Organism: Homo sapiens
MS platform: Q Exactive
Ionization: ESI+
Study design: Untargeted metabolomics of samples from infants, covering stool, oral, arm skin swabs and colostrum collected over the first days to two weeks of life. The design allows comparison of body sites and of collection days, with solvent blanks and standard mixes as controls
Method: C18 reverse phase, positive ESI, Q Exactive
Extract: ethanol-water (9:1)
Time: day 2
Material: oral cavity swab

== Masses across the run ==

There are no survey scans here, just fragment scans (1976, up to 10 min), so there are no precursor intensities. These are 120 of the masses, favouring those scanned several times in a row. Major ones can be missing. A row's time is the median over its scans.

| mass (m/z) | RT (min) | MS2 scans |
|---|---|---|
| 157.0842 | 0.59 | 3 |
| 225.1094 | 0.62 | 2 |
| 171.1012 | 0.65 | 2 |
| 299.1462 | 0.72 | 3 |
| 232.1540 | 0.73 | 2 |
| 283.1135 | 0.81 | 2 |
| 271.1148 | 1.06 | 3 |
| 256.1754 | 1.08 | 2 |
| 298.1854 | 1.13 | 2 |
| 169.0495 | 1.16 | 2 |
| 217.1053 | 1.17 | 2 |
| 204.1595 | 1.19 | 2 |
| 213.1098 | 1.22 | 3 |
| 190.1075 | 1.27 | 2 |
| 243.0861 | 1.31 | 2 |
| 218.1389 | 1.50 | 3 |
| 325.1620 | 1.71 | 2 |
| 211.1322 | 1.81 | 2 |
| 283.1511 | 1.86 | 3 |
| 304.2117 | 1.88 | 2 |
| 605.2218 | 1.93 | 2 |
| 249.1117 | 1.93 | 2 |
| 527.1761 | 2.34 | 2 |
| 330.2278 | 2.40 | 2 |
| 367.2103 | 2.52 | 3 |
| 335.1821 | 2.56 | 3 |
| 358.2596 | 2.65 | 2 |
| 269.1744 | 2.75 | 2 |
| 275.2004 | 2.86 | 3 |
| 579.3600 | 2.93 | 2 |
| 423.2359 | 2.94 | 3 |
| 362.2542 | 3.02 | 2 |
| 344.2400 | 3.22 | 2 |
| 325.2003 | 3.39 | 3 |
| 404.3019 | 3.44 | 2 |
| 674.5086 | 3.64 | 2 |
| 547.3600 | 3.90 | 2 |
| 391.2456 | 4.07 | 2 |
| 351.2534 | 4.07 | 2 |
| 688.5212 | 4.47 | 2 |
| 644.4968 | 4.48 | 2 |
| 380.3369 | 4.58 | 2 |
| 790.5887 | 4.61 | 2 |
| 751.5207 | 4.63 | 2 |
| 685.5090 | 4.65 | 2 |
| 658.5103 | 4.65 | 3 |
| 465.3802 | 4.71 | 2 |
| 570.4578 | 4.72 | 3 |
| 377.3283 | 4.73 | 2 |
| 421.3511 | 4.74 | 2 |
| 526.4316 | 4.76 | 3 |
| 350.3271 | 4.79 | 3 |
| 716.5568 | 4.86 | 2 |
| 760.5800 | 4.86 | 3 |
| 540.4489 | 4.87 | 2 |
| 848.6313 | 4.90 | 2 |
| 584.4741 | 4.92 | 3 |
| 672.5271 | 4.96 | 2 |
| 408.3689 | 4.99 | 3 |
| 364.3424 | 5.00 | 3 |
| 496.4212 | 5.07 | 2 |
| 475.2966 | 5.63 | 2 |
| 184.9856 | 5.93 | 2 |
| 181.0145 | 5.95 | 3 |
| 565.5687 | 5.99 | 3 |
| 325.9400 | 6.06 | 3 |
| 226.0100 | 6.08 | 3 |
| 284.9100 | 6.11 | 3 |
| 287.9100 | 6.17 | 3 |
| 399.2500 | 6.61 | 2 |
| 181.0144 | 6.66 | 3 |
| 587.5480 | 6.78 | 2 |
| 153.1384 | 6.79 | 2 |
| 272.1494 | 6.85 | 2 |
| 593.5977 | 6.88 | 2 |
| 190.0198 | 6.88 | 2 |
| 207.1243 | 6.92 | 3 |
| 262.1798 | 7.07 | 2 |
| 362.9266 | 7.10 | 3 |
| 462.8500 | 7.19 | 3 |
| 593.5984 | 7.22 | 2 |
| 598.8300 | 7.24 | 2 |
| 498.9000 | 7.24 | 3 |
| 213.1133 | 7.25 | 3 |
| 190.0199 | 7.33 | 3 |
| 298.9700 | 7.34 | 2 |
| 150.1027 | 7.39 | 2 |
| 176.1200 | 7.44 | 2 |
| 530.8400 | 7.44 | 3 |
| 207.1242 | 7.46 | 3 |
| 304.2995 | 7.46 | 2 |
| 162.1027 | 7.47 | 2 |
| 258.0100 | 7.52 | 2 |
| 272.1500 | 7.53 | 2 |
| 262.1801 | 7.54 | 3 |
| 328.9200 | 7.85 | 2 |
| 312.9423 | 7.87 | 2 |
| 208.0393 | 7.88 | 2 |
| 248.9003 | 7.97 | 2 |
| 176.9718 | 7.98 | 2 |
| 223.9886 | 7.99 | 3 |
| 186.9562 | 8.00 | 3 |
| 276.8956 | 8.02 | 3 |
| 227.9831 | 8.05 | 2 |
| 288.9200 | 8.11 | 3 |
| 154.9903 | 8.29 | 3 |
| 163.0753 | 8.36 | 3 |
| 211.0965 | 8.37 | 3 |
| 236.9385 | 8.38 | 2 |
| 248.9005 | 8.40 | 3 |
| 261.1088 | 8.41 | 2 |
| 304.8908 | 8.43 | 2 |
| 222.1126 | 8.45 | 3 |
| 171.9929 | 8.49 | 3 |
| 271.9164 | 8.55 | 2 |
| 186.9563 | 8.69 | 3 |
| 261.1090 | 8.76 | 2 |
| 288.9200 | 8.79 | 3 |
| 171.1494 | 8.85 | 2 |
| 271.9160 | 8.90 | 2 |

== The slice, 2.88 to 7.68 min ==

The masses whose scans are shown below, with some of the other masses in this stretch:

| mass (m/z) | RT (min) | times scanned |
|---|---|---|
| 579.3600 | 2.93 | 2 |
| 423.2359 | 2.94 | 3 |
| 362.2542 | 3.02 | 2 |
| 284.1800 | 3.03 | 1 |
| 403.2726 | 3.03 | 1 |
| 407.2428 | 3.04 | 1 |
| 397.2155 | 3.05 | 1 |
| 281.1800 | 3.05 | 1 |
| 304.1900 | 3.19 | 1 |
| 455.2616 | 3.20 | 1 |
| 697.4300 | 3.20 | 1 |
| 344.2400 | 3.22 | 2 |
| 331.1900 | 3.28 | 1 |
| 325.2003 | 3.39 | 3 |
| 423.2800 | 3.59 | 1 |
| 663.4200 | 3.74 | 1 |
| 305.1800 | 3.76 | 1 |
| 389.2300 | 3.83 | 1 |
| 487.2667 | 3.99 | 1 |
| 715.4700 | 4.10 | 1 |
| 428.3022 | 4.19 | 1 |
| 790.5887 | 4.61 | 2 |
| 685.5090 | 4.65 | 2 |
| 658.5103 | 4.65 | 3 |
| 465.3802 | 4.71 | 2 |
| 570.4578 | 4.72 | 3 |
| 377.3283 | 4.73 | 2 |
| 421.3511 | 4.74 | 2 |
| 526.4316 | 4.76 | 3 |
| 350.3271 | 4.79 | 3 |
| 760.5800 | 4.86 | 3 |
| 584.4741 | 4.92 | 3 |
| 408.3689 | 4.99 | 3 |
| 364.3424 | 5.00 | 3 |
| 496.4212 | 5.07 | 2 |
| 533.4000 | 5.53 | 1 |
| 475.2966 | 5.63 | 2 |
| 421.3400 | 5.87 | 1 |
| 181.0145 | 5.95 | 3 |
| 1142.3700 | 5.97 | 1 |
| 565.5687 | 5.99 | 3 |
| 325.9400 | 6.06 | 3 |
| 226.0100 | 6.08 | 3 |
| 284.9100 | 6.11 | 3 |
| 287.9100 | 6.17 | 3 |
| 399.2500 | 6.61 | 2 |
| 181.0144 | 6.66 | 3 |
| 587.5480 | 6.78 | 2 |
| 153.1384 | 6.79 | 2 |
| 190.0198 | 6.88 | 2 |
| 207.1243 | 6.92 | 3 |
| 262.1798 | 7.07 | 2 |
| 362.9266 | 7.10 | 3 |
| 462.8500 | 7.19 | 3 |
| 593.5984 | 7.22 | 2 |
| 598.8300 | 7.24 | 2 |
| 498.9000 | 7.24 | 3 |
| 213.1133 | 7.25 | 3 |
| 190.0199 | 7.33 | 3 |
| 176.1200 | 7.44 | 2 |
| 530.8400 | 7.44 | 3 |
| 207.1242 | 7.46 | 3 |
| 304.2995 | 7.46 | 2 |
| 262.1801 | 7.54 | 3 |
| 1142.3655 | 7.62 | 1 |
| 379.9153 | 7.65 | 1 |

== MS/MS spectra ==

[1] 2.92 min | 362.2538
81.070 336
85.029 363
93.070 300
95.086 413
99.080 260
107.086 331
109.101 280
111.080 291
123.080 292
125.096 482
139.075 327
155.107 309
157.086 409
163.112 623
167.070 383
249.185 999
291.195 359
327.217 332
Ion C18H36NO6+, likely [M+NH4]+ of C18H32O6; structure open. Estimated probability 0.81.
Annotated peaks: m/z 81.070 C6H9+; m/z 85.029 C4H5O2+; m/z 93.070 C7H9+; m/z 95.086 C7H11+; m/z 99.080 C6H11O+; m/z 107.086 C8H11+; m/z 109.101 C8H13+; m/z 111.080 C7H11O+; m/z 123.080 C8H11O+; m/z 125.096 C8H13O+; m/z 139.075 C8H11O2+; m/z 155.107 C9H15O2+; m/z 157.086 C8H13O3+; m/z 163.112 C11H15O+; m/z 167.070 C9H11O3+; m/z 249.185 C16H25O2+; m/z 291.195 C18H27O3+; m/z 327.217 C18H31O5+ loss of H2O + NH3

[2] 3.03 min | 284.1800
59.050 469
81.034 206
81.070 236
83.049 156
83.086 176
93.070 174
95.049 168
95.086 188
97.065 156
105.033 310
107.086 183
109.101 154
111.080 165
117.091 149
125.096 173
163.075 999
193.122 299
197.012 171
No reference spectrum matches. No confident formula. By mass alone: 109.101 C8H13+, 107.086 C8H11+, 95.086 C7H11+, 93.070 C7H9+, 83.086 C6H11+, 81.070 C6H9+, 59.050 C3H7O+.

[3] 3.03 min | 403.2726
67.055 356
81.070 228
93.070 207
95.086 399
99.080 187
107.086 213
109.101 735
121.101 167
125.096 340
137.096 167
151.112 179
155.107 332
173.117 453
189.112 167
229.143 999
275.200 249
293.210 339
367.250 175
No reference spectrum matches. No confident formula. By mass alone: 121.101 C9H13+, 109.101 C8H13+, 107.086 C8H11+, 95.086 C7H11+, 93.070 C7H9+, 81.070 C6H9+, 67.055 C5H7+.

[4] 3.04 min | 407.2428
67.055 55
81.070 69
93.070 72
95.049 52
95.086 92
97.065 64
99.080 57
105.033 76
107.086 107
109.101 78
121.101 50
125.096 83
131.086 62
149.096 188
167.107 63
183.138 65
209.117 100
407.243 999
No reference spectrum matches. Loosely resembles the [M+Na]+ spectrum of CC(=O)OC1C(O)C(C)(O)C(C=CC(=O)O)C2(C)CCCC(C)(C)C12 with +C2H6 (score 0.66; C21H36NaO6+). Candidate ion formulas, none certain: C23H35O6+, score 0.70. The first would be C23H34O6 as [M+H]+. If C23H35O6+: fragment formulas: 209.117 C12H17O3+, 183.138 C11H19O2+, 167.107 C10H15O2+, 149.096 C10H13O+, 131.086 C10H11+, 125.096 C8H13O+, 121.101 C9H13+, 109.101 C8H13+, 107.086 C8H11+, 105.033 C7H5O+, 99.080 C6H11O+, 97.065 C6H9O+, 95.086 C7H11+, 95.049 C6H7O+, 93.070 C7H9+, 81.070 C6H9+, 67.055 C5H7+.

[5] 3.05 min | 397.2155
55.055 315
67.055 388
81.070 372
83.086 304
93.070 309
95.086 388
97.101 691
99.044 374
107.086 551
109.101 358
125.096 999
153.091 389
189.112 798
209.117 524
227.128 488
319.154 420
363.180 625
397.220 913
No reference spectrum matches. Candidate ion formulas, none certain: C20H33N2O4S+, score 0.16. By mass alone: 109.101 C8H13+, 107.086 C8H11+, 97.101 C7H13+, 95.086 C7H11+, 93.070 C7H9+, 83.086 C6H11+, 81.070 C6H9+, 67.055 C5H7+, 55.055 C4H7+.

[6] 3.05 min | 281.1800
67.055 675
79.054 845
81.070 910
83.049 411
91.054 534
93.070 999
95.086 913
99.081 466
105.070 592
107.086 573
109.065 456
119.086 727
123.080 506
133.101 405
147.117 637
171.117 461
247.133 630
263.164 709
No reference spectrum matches. No confident formula. By mass alone: 119.086 C9H11+, 105.070 C8H9+, 93.070 C7H9+, 81.070 C6H9+, 79.054 C6H7+, 67.055 C5H7+.

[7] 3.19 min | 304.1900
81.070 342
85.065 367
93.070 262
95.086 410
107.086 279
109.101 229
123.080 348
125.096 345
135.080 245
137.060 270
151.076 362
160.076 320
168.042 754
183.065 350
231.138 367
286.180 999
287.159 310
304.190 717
Ion formula probably C18H26NO3+. Estimated probability 0.59.
Annotated peaks: m/z 81.070 C6H9+; m/z 85.065 C5H9O+; m/z 93.070 C7H9+; m/z 95.086 C7H11+; m/z 107.086 C8H11+ loss of C10H15NO3; m/z 109.101 C8H13+ loss of C10H13NO3; m/z 123.080 C8H11O+ loss of C10H15NO2; m/z 125.096 C8H13O+ loss of C10H13NO2; m/z 135.080 C9H11O+ loss of C9H15NO2; m/z 137.060 C8H9O2+ loss of C10H17NO; m/z 151.076 C9H11O2+ loss of C9H15NO; m/z 160.076 C10H10NO+ loss of C8H16O2; m/z 231.138 C15H19O2+ loss of C3H7NO; m/z 286.180 C18H24NO2+ loss of H2O; m/z 304.190 precursor

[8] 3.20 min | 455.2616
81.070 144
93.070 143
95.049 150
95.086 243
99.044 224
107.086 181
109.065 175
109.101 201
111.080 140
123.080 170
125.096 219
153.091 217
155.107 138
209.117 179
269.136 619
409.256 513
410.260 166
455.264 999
Ion formula probably C22H40NaO8+. This ion alone may not settle the call. Estimated probability 0.59.
Annotated peaks: m/z 81.070 C6H9+; m/z 93.070 C7H9+; m/z 95.049 C6H7O+; m/z 95.086 C7H11+; m/z 99.044 C5H7O2+; m/z 107.086 C8H11+; m/z 109.065 C7H9O+; m/z 109.101 C8H13+; m/z 111.080 C7H11O+; m/z 123.080 C8H11O+; m/z 125.096 C8H13O+; m/z 153.091 C9H13O2+; m/z 155.107 C9H15O2+; m/z 209.117 C12H17O3+; m/z 269.136 C12H22NaO5+ loss of C10H18O3; m/z 409.256 C21H38NaO6+ loss of CH2O2; m/z 455.264 precursor

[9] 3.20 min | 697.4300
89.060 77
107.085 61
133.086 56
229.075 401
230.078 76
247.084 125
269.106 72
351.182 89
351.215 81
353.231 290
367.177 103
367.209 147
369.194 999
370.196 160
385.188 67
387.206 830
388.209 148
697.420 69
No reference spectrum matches. No confident formula. By mass alone: 107.085 C8H11+, 89.060 C4H9O2+.

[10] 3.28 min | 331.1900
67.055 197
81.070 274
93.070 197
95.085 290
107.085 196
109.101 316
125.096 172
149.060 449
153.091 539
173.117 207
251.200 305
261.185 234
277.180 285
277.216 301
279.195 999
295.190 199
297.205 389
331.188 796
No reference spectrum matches. Candidate ion formulas, none certain: C20H27O4+, score 0.62. If C20H27O4+: fragments: 277.180 C17H25O3+, 261.185 C17H25O2+, 173.117 C9H17O3+, 153.091 C9H13O2+, 149.060 C9H9O2+, 125.096 C8H13O+, 109.101 C8H13+, 107.085 C8H11+, 95.085 C7H11+, 93.070 C7H9+, 81.070 C6H9+, 67.055 C5H7+.

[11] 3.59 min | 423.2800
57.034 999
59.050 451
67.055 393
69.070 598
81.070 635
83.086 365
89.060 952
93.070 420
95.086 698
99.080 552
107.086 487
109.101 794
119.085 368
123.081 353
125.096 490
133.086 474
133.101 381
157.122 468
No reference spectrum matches. Candidate ion formulas, none certain: C21H43O6S+, score 0.13. By mass alone: 133.101 C10H13+, 119.085 C9H11+, 109.101 C8H13+, 107.086 C8H11+, 95.086 C7H11+, 93.070 C7H9+, 89.060 C4H9O2+, 83.086 C6H11+, 81.070 C6H9+, 69.070 C5H9+, 67.055 C5H7+, 59.050 C3H7O+, 57.034 C3H5O+. Often a marker: 89.060 (polyethylene glycol unit); isomers are possible.

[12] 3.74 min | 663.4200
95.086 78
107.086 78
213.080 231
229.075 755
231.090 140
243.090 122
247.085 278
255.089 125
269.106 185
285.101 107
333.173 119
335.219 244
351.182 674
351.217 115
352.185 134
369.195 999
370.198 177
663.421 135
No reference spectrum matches. No confident formula. By mass alone: 107.086 C8H11+, 95.086 C7H11+.

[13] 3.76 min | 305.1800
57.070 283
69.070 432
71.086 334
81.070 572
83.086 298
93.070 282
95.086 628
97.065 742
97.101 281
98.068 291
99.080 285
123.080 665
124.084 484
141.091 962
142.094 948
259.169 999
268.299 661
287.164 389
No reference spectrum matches. No confident formula. By mass alone: 97.101 C7H13+, 95.086 C7H11+, 93.070 C7H9+, 83.086 C6H11+, 81.070 C6H9+, 71.086 C5H11+, 69.070 C5H9+, 57.070 C4H9+.

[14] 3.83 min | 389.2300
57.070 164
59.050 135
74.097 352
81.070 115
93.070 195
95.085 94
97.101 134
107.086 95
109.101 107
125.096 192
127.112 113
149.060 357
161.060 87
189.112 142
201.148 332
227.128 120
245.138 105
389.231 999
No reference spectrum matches. No confident formula. By mass alone: 109.101 C8H13+, 107.086 C8H11+, 97.101 C7H13+, 95.085 C7H11+, 93.070 C7H9+, 81.070 C6H9+, 74.097 C4H12N+, 59.050 C3H7O+, 57.070 C4H9+.

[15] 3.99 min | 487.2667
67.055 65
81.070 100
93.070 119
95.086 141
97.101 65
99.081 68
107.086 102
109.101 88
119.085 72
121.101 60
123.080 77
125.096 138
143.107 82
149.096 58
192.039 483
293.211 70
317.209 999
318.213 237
Ion formula probably C26H40NaO7+. This ion alone may not settle the call. Estimated probability 0.53.
Annotated peaks: m/z 67.055 C5H7+; m/z 81.070 C6H9+; m/z 93.070 C7H9+; m/z 95.086 C7H11+; m/z 97.101 C7H13+; m/z 99.081 C6H11O+; m/z 107.086 C8H11+; m/z 109.101 C8H13+; m/z 119.085 C9H11+; m/z 121.101 C9H13+; m/z 123.080 C8H11O+; m/z 125.096 C8H13O+; m/z 143.107 C8H15O2+; m/z 149.096 C10H13O+; m/z 192.039 C8H9NaO4+•; m/z 317.209 C18H30NaO3+ loss of C8H10O4

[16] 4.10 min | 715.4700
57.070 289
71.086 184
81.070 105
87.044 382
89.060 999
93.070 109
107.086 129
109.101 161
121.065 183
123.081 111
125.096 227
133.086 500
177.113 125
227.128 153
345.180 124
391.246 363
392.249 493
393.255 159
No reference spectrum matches. No confident formula. By mass alone: 121.065 C8H9O+, 109.101 C8H13+, 107.086 C8H11+, 93.070 C7H9+, 89.060 C4H9O2+, 87.044 C4H7O2+, 81.070 C6H9+, 71.086 C5H11+, 57.070 C4H9+. Often a marker: 89.060 (polyethylene glycol unit); isomers are possible.

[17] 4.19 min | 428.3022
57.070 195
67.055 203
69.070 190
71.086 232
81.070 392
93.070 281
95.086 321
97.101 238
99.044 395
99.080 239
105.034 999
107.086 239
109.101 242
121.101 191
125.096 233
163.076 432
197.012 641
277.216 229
Ion formula probably C23H42NO6+. This scan alone may not settle the call. Estimated probability 0.85.
Annotated peaks: m/z 57.070 C4H9+; m/z 67.055 C5H7+; m/z 69.070 C5H9+; m/z 71.086 C5H11+; m/z 81.070 C6H9+; m/z 93.070 C7H9+; m/z 95.086 C7H11+; m/z 97.101 C7H13+; m/z 99.044 C5H7O2+; m/z 99.080 C6H11O+; m/z 105.034 C7H5O+; m/z 107.086 C8H11+; m/z 109.101 C8H13+; m/z 121.101 C9H13+; m/z 125.096 C8H13O+; m/z 163.076 C10H11O2+; m/z 277.216 C18H29O2+ loss of C5H13NO4

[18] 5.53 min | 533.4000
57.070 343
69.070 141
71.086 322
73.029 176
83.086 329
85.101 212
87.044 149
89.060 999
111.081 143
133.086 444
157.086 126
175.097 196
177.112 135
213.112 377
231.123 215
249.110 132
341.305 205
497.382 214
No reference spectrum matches. No confident formula. By mass alone: 89.060 C4H9O2+, 87.044 C4H7O2+, 85.101 C6H13+, 83.086 C6H11+, 73.029 C3H5O2+, 71.086 C5H11+, 69.070 C5H9+, 57.070 C4H9+. Often a marker: 89.060 (polyethylene glycol unit); isomers are possible.

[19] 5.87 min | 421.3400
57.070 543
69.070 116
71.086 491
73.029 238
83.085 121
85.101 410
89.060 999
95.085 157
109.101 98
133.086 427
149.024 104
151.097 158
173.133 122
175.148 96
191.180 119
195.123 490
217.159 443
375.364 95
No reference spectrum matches. No confident formula. By mass alone: 173.133 C13H17+, 109.101 C8H13+, 95.085 C7H11+, 89.060 C4H9O2+, 85.101 C6H13+, 83.085 C6H11+, 73.029 C3H5O2+, 71.086 C5H11+, 69.070 C5H9+, 57.070 C4H9+. Often a marker: 89.060 (polyethylene glycol unit); isomers are possible.

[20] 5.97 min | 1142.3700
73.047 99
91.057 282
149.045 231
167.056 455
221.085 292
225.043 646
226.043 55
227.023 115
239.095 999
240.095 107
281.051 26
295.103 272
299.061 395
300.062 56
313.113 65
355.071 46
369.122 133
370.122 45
Reads as siloxane background ion. Estimated probability 0.95.

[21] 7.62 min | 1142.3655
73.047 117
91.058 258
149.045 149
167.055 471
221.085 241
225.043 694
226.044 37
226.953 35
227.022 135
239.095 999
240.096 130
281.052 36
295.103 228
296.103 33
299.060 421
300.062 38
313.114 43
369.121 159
Reads as siloxane background ion. Estimated probability 0.95.

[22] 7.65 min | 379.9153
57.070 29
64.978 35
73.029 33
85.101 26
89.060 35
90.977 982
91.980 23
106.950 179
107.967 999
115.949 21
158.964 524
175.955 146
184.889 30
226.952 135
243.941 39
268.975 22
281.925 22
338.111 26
Reads as inorganic or metal-containing ion. Estimated probability 0.80.

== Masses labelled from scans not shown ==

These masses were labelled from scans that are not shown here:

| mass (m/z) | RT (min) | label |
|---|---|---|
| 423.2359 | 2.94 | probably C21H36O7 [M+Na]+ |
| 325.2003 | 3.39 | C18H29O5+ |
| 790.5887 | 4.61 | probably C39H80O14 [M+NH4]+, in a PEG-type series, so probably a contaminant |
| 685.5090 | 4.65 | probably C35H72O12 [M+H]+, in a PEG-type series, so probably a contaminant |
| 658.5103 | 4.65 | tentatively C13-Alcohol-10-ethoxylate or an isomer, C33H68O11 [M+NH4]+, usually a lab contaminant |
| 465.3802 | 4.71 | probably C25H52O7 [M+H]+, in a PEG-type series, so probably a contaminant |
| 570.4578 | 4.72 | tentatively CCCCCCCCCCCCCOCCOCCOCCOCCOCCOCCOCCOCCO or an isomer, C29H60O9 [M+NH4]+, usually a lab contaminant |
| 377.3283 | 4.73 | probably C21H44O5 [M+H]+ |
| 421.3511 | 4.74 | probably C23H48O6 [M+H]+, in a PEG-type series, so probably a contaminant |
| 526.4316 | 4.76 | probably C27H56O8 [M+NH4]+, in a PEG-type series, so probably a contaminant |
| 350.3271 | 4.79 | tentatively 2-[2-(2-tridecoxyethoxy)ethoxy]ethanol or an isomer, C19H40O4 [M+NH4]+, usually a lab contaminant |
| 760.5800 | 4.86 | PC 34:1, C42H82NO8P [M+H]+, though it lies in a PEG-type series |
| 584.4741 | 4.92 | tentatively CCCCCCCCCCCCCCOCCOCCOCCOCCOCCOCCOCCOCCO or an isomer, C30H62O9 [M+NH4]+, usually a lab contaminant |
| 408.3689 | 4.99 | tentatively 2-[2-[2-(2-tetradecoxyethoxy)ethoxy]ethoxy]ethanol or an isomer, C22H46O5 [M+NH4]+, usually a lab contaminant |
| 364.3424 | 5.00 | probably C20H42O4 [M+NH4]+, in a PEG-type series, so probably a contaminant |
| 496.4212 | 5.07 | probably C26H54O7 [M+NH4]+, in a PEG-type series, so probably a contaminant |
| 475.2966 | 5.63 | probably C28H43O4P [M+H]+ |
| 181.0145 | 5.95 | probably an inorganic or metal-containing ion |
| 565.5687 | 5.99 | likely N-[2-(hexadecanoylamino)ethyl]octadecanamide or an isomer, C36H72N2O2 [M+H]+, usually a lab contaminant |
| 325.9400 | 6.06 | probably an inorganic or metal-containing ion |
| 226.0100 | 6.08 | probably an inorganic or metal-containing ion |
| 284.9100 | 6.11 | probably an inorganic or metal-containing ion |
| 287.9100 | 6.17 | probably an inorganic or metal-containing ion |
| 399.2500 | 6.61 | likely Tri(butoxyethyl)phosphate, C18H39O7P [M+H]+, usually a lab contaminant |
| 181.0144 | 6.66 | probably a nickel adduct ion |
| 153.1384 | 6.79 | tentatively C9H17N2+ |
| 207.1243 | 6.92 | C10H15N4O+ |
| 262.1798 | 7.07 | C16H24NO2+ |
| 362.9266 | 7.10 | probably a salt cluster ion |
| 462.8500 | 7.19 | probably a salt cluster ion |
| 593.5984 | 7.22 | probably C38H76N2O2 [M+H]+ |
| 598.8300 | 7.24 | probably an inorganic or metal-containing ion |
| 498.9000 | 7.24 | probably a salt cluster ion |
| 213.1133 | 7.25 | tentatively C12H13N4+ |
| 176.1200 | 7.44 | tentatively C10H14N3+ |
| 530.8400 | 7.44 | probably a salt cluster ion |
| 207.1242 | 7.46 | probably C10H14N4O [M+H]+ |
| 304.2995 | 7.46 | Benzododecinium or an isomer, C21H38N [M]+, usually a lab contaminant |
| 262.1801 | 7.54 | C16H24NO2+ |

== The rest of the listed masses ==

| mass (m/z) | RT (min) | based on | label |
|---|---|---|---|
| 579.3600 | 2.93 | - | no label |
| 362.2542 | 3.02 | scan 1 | probably C18H32O6 [M+NH4]+ |
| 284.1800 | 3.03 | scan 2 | no label |
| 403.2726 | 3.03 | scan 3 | no label |
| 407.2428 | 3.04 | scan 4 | no label |
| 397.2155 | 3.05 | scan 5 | no label |
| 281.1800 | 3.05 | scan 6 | no label |
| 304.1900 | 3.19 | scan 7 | tentatively C18H26NO3+ |
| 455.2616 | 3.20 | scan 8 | tentatively C22H40NaO8+ |
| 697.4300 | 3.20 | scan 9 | no label |
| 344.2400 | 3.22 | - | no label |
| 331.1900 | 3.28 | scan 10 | no label |
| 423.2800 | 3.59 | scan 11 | no label |
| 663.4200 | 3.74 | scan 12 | no label |
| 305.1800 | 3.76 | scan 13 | no label |
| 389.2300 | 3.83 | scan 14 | no label |
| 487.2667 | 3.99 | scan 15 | tentatively C26H40NaO7+ |
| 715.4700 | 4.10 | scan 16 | no label |
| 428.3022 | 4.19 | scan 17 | tentatively C23H42NO6+ |
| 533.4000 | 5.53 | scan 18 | no label |
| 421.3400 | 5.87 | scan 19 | no label |
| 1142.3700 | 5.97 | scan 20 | probably a siloxane background ion |
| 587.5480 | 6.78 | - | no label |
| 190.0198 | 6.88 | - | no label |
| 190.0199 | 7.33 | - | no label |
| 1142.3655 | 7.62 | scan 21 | probably a siloxane background ion |
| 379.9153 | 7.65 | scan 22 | probably an inorganic or metal-containing ion |